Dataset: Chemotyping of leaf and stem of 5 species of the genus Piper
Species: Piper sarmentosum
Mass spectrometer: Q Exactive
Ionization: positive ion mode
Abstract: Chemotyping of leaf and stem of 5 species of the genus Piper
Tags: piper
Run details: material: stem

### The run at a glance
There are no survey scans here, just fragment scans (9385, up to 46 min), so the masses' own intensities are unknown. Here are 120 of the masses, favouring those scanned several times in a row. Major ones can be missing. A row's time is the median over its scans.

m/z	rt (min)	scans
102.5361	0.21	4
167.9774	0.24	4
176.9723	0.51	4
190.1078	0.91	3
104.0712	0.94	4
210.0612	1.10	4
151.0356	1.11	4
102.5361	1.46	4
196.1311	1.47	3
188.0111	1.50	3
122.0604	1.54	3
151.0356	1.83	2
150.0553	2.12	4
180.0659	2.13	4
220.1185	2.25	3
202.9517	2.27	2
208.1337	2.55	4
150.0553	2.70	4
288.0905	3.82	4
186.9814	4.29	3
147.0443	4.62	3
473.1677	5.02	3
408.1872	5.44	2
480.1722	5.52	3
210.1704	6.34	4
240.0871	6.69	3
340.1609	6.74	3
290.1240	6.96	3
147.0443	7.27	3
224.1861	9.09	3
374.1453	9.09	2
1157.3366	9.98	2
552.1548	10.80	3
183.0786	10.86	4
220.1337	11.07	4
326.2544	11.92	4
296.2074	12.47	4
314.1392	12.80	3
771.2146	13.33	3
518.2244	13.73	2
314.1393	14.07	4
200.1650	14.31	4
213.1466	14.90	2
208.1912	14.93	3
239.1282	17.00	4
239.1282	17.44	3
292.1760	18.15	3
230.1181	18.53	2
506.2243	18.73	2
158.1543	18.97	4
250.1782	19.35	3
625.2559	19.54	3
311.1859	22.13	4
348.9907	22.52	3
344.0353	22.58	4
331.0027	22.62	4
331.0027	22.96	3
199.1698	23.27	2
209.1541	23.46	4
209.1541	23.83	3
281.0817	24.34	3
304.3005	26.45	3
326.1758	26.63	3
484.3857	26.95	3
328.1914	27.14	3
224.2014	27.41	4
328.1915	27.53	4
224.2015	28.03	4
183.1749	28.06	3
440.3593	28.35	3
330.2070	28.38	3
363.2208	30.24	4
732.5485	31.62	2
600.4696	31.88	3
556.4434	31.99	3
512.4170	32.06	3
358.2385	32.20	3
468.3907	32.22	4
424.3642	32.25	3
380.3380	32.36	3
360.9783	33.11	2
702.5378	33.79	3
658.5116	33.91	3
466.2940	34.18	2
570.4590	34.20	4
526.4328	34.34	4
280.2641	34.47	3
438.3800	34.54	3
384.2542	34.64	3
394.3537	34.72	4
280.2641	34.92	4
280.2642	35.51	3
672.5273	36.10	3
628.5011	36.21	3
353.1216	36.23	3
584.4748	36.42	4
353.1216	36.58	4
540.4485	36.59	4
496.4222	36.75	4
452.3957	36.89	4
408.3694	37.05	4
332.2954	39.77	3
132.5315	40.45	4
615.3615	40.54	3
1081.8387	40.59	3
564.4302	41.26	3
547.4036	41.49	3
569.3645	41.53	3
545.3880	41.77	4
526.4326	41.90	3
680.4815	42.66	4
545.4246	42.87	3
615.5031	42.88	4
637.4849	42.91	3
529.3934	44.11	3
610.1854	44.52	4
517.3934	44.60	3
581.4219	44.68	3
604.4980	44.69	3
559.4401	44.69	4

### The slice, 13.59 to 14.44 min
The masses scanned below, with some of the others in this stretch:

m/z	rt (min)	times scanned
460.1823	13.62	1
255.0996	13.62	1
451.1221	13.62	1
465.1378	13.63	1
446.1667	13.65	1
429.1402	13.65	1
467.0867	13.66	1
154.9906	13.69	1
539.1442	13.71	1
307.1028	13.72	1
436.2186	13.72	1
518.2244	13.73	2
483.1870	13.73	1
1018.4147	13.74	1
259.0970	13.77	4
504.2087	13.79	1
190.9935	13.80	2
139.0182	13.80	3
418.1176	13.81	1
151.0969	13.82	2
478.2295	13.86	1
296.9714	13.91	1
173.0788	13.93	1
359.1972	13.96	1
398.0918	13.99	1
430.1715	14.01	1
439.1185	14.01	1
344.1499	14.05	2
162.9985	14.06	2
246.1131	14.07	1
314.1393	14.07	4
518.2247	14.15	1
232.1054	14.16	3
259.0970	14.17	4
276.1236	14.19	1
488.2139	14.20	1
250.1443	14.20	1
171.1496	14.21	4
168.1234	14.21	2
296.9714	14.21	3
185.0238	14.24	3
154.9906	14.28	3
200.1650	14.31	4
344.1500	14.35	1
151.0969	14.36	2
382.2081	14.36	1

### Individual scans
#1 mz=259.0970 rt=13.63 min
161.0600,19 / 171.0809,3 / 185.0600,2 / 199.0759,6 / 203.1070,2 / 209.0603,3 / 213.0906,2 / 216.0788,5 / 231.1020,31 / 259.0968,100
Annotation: Neutral formula C15H14O4 ([M+H]+); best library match Yangonin, SMILES COc1ccc(C=Cc2cc(OC)cc(=O)o2)cc1. (Kavalactones).
Peak formulas, by exact mass:
  161.0600 C10H9O2+ (C5H6O2 lost)
  171.0809 C12H11O+ (C3H4O3 lost)
  185.0600 C12H9O2+ (C3H6O2 lost)
  199.0759 C13H11O2+ (C2H4O2 lost)
  203.1070 C13H15O2+ (C2O2 lost)
  209.0603 C14H9O2+
  213.0906 C14H13O2+ (CH2O2 lost)
  216.0788 C13H12O3+•
  231.1020 C14H15O3+ (CO lost)
  259.0968 C15H15O4+ precursor

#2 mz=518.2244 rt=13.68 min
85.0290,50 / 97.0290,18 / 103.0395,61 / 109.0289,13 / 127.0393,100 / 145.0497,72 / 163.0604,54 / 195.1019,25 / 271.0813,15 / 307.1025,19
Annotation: Level 3: related to the [M+NH4]+ ion of 2-(hydroxymethyl)-6-[[3,4,5-trihydroxy-6-(4-prop-2-enylphenoxy)oxan-2-yl]methoxy]oxane-3,4,5-triol, C=CCc1ccc(OC2OC(COC3OC(CO)C(O)C(O)C3O)C(O)C(O)C2O)cc1, with +C2H2O (+42.0106 Da). (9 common, 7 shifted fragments) Likely C23H32O12, observed as [M+NH4]+. The link is tentative.
Peak formulas, by exact mass:
  85.0290 C4H5O2+
  97.0290 C5H5O2+
  103.0395 C4H7O3+
  109.0289 C6H5O2+
  127.0393 C6H7O3+
  145.0497 C6H9O4+
  163.0604 C6H11O5+
  271.0813 C12H15O7+

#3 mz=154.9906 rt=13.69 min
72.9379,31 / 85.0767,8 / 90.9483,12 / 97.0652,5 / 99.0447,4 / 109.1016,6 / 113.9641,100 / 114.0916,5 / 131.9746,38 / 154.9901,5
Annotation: Likely inorganic or metal-containing ion. (p = 0.80)

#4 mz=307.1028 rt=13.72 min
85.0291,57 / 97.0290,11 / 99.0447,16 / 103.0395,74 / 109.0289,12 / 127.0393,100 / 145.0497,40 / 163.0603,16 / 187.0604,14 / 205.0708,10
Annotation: Composition C12H19O9+; not identified further. (p = 1.00).
Peak formulas, by exact mass:
  85.0291 C4H5O2+
  97.0290 C5H5O2+
  99.0447 C5H7O2+
  103.0395 C4H7O3+
  109.0289 C6H5O2+ (C6H14O7 lost)
  127.0393 C6H7O3+ (C6H12O6 lost)
  145.0497 C6H9O4+ (C6H10O5 lost)
  163.0603 C6H11O5+ (C6H8O4 lost)
  187.0604 C8H11O5+ (C4H8O4 lost)
  205.0708 C8H13O6+ (C4H6O3 lost)

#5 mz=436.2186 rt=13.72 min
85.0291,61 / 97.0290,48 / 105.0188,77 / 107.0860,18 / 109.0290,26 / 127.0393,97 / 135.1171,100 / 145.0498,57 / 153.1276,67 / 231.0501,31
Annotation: Ion C19H34NO10+, likely [M+NH4]+ of C19H30O10; structure open. (p = 0.98).
Peak formulas, by exact mass:
  85.0291 C4H5O2+
  97.0290 C5H5O2+
  105.0188 C3H5O4+
  107.0860 C8H11+
  109.0290 C6H5O2+
  127.0393 C6H7O3+
  135.1171 C10H15+
  145.0498 C6H9O4+
  153.1276 C10H17O+
  231.0501 C9H11O7+

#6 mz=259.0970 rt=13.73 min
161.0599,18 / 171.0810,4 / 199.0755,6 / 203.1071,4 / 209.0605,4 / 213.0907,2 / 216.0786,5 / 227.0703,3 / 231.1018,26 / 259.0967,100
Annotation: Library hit: Yangonin; C15H14O4; [M+H]+; COc1ccc(C=Cc2cc(OC)cc(=O)o2)cc1.
Peak formulas, by exact mass:
  161.0599 C10H9O2+ (C5H6O2 lost)
  171.0810 C12H11O+ (C3H4O3 lost)
  199.0755 C13H11O2+ (C2H4O2 lost)
  203.1071 C13H15O2+ (C2O2 lost)
  209.0605 C14H9O2+
  213.0907 C14H13O2+ (CH2O2 lost)
  216.0786 C13H12O3+•
  227.0703 C14H11O3+ (CH4O lost)
  231.1018 C14H15O3+ (CO lost)
  259.0967 C15H15O4+ precursor

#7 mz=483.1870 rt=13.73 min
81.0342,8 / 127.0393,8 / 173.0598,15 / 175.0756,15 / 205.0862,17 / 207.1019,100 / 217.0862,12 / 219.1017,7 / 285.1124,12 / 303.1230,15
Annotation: Losses from the precursor: C6H12O6 to 303.1230. Ranked ion formulas (unconfirmed): C23H31O11+ 0.90. The first would be C23H30O11 as [M+H]+. Under C23H31O11+: fragments: 303.1230 C17H19O5+, 285.1124 C17H17O4+, 219.1017 C13H15O3+, 217.0862 C13H13O3+, 207.1019 C12H15O3+, 205.0862 C12H13O3+, 175.0756 C11H11O2+, 173.0598 C11H9O2+, 127.0393 C6H7O3+, 81.0342 C5H5O+.

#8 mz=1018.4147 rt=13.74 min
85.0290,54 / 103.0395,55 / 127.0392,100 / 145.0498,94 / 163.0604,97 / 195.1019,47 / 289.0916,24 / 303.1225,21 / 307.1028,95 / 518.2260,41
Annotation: Appears at about the same time as scan 2, and the two masses fit one molecule, C23H32O12, as [M+NH4]+ there and [2M+NH4]+ here. That would make the ion C46H68NO24+.
Peak formulas, by exact mass:
  85.0290 C4H5O2+
  103.0395 C4H7O3+
  127.0392 C6H7O3+
  145.0498 C6H9O4+
  163.0604 C6H11O5+
  195.1019 C11H15O3+
  289.0916 C12H17O8+
  303.1225 C17H19O5+
  307.1028 C12H19O9+
  518.2260 C38H30O2+•

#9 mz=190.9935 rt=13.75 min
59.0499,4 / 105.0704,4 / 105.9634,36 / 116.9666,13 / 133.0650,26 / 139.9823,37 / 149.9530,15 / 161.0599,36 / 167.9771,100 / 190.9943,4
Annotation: Likely inorganic or metal-containing ion. (p = 0.80)

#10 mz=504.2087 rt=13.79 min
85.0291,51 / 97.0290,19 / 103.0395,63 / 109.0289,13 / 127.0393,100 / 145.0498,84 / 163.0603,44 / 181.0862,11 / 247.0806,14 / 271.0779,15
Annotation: Ion C22H34NO12+, likely [M+NH4]+ of C22H30O12; structure open. (p = 0.99). Likely class: Saccharolipids.
Peak formulas, by exact mass:
  85.0291 C4H5O2+
  97.0290 C5H5O2+
  103.0395 C4H7O3+
  109.0289 C6H5O2+
  127.0393 C6H7O3+
  145.0498 C6H9O4+
  163.0603 C6H11O5+
  181.0862 C10H13O3+

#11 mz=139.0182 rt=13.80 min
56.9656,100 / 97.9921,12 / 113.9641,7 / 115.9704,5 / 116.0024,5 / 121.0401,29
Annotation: Probably not a sample metabolite as such: calcium adduct ion, CaC4H7N2O+. (p = 0.92)

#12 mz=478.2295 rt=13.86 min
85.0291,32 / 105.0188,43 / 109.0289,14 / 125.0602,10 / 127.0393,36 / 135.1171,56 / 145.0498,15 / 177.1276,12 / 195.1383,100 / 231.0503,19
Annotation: Ion C21H36NO11+, likely [M+NH4]+ of C21H32O11; structure open. (p = 0.99).
Chance of each structure for C21H32O11 [M+NH4]+:
  CCC=CCC1C(CC(=O)O)CCC1OC1OC(COC(=O)CC(=O)O)C(O)C(O)C1O (in silico), p=12%
  other, p=88%
Peak formulas, by exact mass:
  85.0291 C4H5O2+
  105.0188 C3H5O4+
  109.0289 C6H5O2+
  125.0602 C7H9O2+
  127.0393 C6H7O3+
  135.1171 C10H15+
  145.0498 C6H9O4+
  177.1276 C12H17O+
  195.1383 C12H19O2+
  231.0503 C9H11O7+

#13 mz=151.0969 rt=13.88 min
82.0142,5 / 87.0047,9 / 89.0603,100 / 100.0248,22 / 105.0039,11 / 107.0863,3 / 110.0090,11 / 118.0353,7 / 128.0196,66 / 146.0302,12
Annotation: Likely Triethylene glycol, OCCOCCOCCO (C6H14O4, [M+H]+). Some main peaks are unassigned, so the spectrum may be mixed.

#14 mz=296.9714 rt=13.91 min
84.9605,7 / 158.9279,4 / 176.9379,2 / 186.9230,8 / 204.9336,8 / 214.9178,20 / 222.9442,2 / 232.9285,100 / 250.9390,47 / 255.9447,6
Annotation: Likely inorganic or metal-containing ion. (p = 0.80)

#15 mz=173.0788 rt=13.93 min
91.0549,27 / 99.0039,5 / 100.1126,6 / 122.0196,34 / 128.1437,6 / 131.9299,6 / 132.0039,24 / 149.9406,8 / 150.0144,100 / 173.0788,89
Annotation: Composition C6H14NaO4+; not identified further. This ion alone may not settle the call. Some main peaks are unassigned, so the spectrum may be mixed.

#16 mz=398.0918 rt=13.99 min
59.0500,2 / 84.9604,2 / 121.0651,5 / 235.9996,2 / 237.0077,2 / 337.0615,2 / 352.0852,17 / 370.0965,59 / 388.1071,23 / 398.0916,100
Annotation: Losses from the precursor: CO to 370.0965, CH2O2 to 352.0852. Small ions: 121.0651 C8H9O+.

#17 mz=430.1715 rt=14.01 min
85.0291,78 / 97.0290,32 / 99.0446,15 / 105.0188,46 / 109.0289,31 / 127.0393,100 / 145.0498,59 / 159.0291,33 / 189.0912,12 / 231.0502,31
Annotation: [M+NH4]+ of C19H24O10; a weak lead is C=CCc1ccc(OC2OC(COC(=O)CC(=O)O)C(O)C(O)C2O)c(OC)c1 or something close to it. (p = 0.50).
Chance of each structure for C19H24O10 [M+NH4]+:
  C=CCc1ccc(OC2OC(COC(=O)CC(=O)O)C(O)C(O)C2O)c(OC)c1, p=26%
  other, p=74%
Peak formulas, by exact mass:
  85.0291 C4H5O2+
  97.0290 C5H5O2+
  99.0446 C5H7O2+
  105.0188 C3H5O4+
  109.0289 C6H5O2+
  127.0393 C6H7O3+
  145.0498 C6H9O4+
  159.0291 C6H7O5+
  189.0912 C12H13O2+
  231.0502 C9H11O7+ (C10H17NO3 lost)

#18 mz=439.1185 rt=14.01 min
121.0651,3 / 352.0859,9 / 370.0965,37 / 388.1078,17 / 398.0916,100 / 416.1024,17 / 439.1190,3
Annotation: Ranked ion formulas (unconfirmed): C19H23N2O8S+ 0.35.

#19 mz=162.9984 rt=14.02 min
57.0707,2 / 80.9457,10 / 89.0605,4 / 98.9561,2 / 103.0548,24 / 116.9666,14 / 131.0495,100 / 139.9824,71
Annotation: Likely inorganic or metal-containing ion. A better scan would help confirm this. (p = 0.78)

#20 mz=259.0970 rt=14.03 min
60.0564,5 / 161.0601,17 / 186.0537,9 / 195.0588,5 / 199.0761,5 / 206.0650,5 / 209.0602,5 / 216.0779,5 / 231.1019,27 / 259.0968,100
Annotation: Likely Yangonin, COc1ccc(C=Cc2cc(OC)cc(=O)o2)cc1 (C15H14O4, [M+H]+). (p = 0.82).
Chance of each structure for C15H14O4 [M+H]+:
  Yangonin, COc1ccc(C=Cc2cc(OC)cc(=O)o2)cc1, p=82%
  other, p=18%
Peak formulas, by exact mass:
  161.0601 C10H9O2+ (C5H6O2 lost)
  199.0761 C13H11O2+ (C2H4O2 lost)
  209.0602 C14H9O2+
  216.0779 C13H12O3+•
  231.1019 C14H15O3+ (CO lost)
  259.0968 C15H15O4+ precursor

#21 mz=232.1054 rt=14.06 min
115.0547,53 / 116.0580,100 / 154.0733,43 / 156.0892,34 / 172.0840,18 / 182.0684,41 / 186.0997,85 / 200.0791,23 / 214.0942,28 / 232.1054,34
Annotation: Composition C14H15O3+; not identified further. What was isolated is the M+1 isotope of that ion.

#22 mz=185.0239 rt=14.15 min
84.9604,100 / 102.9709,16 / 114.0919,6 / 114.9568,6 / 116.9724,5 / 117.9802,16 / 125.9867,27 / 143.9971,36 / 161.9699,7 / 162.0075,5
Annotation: Likely inorganic or metal-containing ion. (p = 0.80)

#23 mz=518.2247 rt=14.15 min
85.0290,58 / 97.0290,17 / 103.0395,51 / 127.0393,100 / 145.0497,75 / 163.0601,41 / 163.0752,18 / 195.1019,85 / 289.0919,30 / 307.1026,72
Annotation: Ion C23H36NO12+, likely [M+NH4]+ of C23H32O12; structure open. (p = 0.98).
Chance of each structure for C23H32O12 [M+NH4]+:
  C=CCc1cc(OC)c(OC2OC(COC(=O)CC(C)(O)CC(=O)O)C(O)C(O)C2O)c(OC)c1 (in silico), p=22%
  other, p=78%
Peak formulas, by exact mass:
  85.0290 C4H5O2+
  97.0290 C5H5O2+
  103.0395 C4H7O3+
  127.0393 C6H7O3+
  145.0497 C6H9O4+
  163.0601 C6H11O5+
  163.0752 C10H11O2+
  195.1019 C11H15O3+
  289.0919 C12H17O8+
  307.1026 C12H19O9+

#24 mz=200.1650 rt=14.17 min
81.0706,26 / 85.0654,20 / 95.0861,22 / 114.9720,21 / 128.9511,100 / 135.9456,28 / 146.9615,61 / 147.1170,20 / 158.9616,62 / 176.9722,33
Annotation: Tentative composition C11H22NO2+. Some main peaks are unassigned, so the spectrum may be mixed.

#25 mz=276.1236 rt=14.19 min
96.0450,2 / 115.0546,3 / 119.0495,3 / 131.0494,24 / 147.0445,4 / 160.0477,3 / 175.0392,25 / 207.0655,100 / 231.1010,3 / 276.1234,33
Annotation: Composition C15H18NO4+; not identified further. (p = 0.99).
Peak formulas, by exact mass:
  131.0494 C9H7O+ (C6H11NO3 lost)
  175.0392 C10H7O3+ (C5H11NO lost)
  207.0655 C11H11O4+ (C4H7N lost)
  276.1234 C15H18NO4+ precursor

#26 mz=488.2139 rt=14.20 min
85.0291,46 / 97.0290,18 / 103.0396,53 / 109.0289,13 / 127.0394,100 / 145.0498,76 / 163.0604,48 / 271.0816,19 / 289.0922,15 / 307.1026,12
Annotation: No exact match. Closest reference: 2-(hydroxymethyl)-6-[[3,4,5-trihydroxy-6-(4-prop-2-enylphenoxy)oxan-2-yl]methoxy]oxane-3,4,5-triol, C=CCc1ccc(OC2OC(COC3OC(CO)C(O)C(O)C3O)C(O)C(O)C2O)cc1 ([M+NH4]+ 476.2126), shifted by +12.0000 (+C). 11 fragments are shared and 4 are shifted. Formula C22H30O11, [M+NH4]+. Treat the relationship as a lead only.
Peak formulas, by exact mass:
  85.0291 C4H5O2+
  97.0290 C5H5O2+
  103.0396 C4H7O3+
  109.0289 C6H5O2+
  127.0394 C6H7O3+
  145.0498 C6H9O4+
  163.0604 C6H11O5+
  271.0816 C12H15O7+
  289.0922 C12H17O8+ (C10H17NO3 lost)

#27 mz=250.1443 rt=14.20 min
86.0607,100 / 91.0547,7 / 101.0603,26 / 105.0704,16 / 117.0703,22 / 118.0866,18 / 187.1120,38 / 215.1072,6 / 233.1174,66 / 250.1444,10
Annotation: Composition C14H20NO3+; not identified further. (p = 0.99). Likely class: Carboxylic acids and derivatives.
Peak formulas, by exact mass:
  86.0607 C4H8NO+ (C10H12O2 lost)
  91.0547 C7H7+ (C7H13NO3 lost)
  101.0603 C5H9O2+ (C9H11NO lost)
  105.0704 C8H9+ (C6H11NO3 lost)
  117.0703 C9H9+ (C5H11NO3 lost)
  118.0866 C5H12NO2+ (C9H8O lost)
  187.1120 C13H15O+ (CH5NO2 lost)
  215.1072 C14H15O2+ (H2O + NH3 lost)
  233.1174 C14H17O3+ (NH3 lost)
  250.1444 C14H20NO3+ precursor

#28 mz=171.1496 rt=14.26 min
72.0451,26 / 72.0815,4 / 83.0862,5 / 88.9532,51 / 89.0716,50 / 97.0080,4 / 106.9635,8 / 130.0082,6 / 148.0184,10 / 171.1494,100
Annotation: Composition C9H19N2O+; not identified further. (p = 0.95).
Peak formulas, by exact mass:
  72.0451 C3H6NO+ (C6H13N lost)
  72.0815 C4H10N+ (C5H9NO lost)
  83.0862 C6H11+ (C3H8N2O lost)
  89.0716 C3H9N2O+ (C6H10 lost)
  171.1494 C9H19N2O+ precursor

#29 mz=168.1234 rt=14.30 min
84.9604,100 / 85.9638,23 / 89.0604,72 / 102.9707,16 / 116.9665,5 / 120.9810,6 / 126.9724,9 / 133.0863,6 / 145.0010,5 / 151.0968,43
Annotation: Ion C6H18NO4+, likely [M+NH4]+ of C6H14O4; structure open. Some main peaks are unassigned, so the spectrum may be mixed.

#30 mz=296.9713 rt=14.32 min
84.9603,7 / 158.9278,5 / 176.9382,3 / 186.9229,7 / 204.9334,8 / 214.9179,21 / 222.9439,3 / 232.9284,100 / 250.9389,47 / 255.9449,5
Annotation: Likely inorganic or metal-containing ion. (p = 0.80)

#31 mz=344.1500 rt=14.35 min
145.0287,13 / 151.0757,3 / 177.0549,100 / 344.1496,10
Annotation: Composition C19H22NO5+; not identified further. (p = 1.00). Likely class: Cinnamic acids and derivatives.
Peak formulas, by exact mass:
  145.0287 C9H5O2+ (C10H17NO3 lost)
  177.0549 C10H9O3+ (C9H13NO2 lost)
  344.1496 C19H22NO5+ precursor

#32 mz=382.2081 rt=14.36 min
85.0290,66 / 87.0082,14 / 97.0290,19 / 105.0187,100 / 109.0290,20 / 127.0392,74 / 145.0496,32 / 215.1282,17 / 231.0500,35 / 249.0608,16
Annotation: Ion C16H32NO9+, likely [M+NH4]+ of C16H28O9; structure open. (p = 0.98). Likely class: Fatty Acyls.
Peak formulas, by exact mass:
  85.0290 C4H5O2+
  87.0082 C3H3O3+
  97.0290 C5H5O2+
  105.0187 C3H5O4+
  109.0290 C6H5O2+
  127.0392 C6H7O3+
  145.0496 C6H9O4+
  215.1282 C11H19O4+ (C5H13NO5 lost)

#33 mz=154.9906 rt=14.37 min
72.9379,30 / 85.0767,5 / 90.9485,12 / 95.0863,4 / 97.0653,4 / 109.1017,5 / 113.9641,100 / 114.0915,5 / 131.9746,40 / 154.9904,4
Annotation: Likely inorganic or metal-containing ion. (p = 0.80)

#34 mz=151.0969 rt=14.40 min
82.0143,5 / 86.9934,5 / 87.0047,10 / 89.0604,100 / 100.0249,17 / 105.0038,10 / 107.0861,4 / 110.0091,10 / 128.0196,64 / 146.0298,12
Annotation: Likely Triethylene glycol, OCCOCCOCCO (C6H14O4, [M+H]+). Some main peaks are unassigned, so the spectrum may be mixed.

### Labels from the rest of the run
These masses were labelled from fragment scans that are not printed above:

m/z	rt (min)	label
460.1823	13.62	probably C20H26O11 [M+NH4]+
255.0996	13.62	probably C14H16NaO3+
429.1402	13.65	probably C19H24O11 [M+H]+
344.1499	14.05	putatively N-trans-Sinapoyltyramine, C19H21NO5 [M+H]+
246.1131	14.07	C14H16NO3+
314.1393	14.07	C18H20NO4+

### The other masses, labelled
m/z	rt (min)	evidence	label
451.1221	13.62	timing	probably [M+Na]+ of the molecule that gives 429.1402 (C19H24O11)
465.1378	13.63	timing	probably [M+Na]+ of the molecule that gives 460.1823 (C20H26O11)
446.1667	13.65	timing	probably [M+NH4]+ of the molecule that gives 429.1402 (C19H24O11)
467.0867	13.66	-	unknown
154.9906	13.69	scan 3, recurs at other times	probably an inorganic or metal-containing ion (perhaps background, or a peak's tail)
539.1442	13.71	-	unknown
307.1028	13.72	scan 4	C12H19O9+
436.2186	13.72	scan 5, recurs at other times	probably C19H30O10 [M+NH4]+ (perhaps background, or a peak's tail)
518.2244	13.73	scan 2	probably C23H32O12 [M+NH4]+
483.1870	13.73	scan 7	unknown
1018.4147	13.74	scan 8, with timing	probably [2M+NH4]+ of the molecule that gives 518.2244 (C23H32O12)
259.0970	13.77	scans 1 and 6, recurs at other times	putatively Yangonin, C15H14O4 [M+H]+ (perhaps background, or a peak's tail)
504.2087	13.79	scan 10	probably C22H30O12 [M+NH4]+
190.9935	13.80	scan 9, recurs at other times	probably an inorganic or metal-containing ion (perhaps background, or a peak's tail)
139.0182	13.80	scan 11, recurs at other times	probably a calcium adduct ion (perhaps background, or a peak's tail)
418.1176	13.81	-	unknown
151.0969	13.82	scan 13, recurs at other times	likely Triethylene glycol, C6H14O4 [M+H]+ (the spectrum may be mixed), usually a lab contaminant (perhaps background, or a peak's tail)
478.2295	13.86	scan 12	probably C21H32O11 [M+NH4]+
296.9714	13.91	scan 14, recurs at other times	probably an inorganic or metal-containing ion (perhaps background, or a peak's tail)
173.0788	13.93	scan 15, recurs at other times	probably C6H14NaO4+ (the spectrum may be mixed) (perhaps background, or a peak's tail)
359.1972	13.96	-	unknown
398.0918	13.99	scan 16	unknown
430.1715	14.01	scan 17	tentatively C=CCc1ccc(OC2OC(COC(=O)CC(=O)O)C(O)C(O)C2O)c(OC)c1 or an isomer, C19H24O10 [M+NH4]+
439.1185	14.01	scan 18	unknown
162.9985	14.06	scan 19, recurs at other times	probably an inorganic or metal-containing ion (perhaps background, or a peak's tail)
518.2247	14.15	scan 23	probably C23H32O12 [M+NH4]+
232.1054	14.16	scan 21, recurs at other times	perhaps an isotope peak of C14H15O3+ (perhaps background, or a peak's tail)
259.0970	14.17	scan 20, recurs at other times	likely Yangonin, C15H14O4 [M+H]+ (perhaps background, or a peak's tail)
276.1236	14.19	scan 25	C15H18NO4+
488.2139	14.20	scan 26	probably C22H30O11 [M+NH4]+
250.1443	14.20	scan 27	C14H20NO3+
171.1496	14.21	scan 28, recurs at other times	C9H19N2O+ (perhaps background, or a peak's tail)
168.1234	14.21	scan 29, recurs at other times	probably C6H14O4 [M+NH4]+ (the spectrum may be mixed) (perhaps background, or a peak's tail)
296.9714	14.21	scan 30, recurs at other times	probably an inorganic or metal-containing ion (perhaps background, or a peak's tail)
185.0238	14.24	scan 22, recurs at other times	probably an inorganic or metal-containing ion (perhaps background, or a peak's tail)
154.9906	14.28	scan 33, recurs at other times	probably an inorganic or metal-containing ion (perhaps background, or a peak's tail)
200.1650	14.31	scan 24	tentatively C11H22NO2+ (the spectrum may be mixed)
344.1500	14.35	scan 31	C19H22NO5+
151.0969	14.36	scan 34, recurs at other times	likely Triethylene glycol, C6H14O4 [M+H]+ (the spectrum may be mixed), usually a lab contaminant (perhaps background, or a peak's tail)
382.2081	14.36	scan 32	probably C16H28O9 [M+NH4]+

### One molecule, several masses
- At 13.62 min, 2 masses probably come from one molecule, C20H26O11: 460.1823 [M+NH4]+ and 465.1378 [M+Na]+.
- At 13.65 min, 3 masses probably come from one molecule, C19H24O11: 429.1402 [M+H]+, 451.1221 [M+Na]+ and 446.1667 [M+NH4]+.
- At 13.73 min, 2 masses probably come from one molecule, C23H32O12: 518.2244 [M+NH4]+ and 1018.4147 [2M+NH4]+.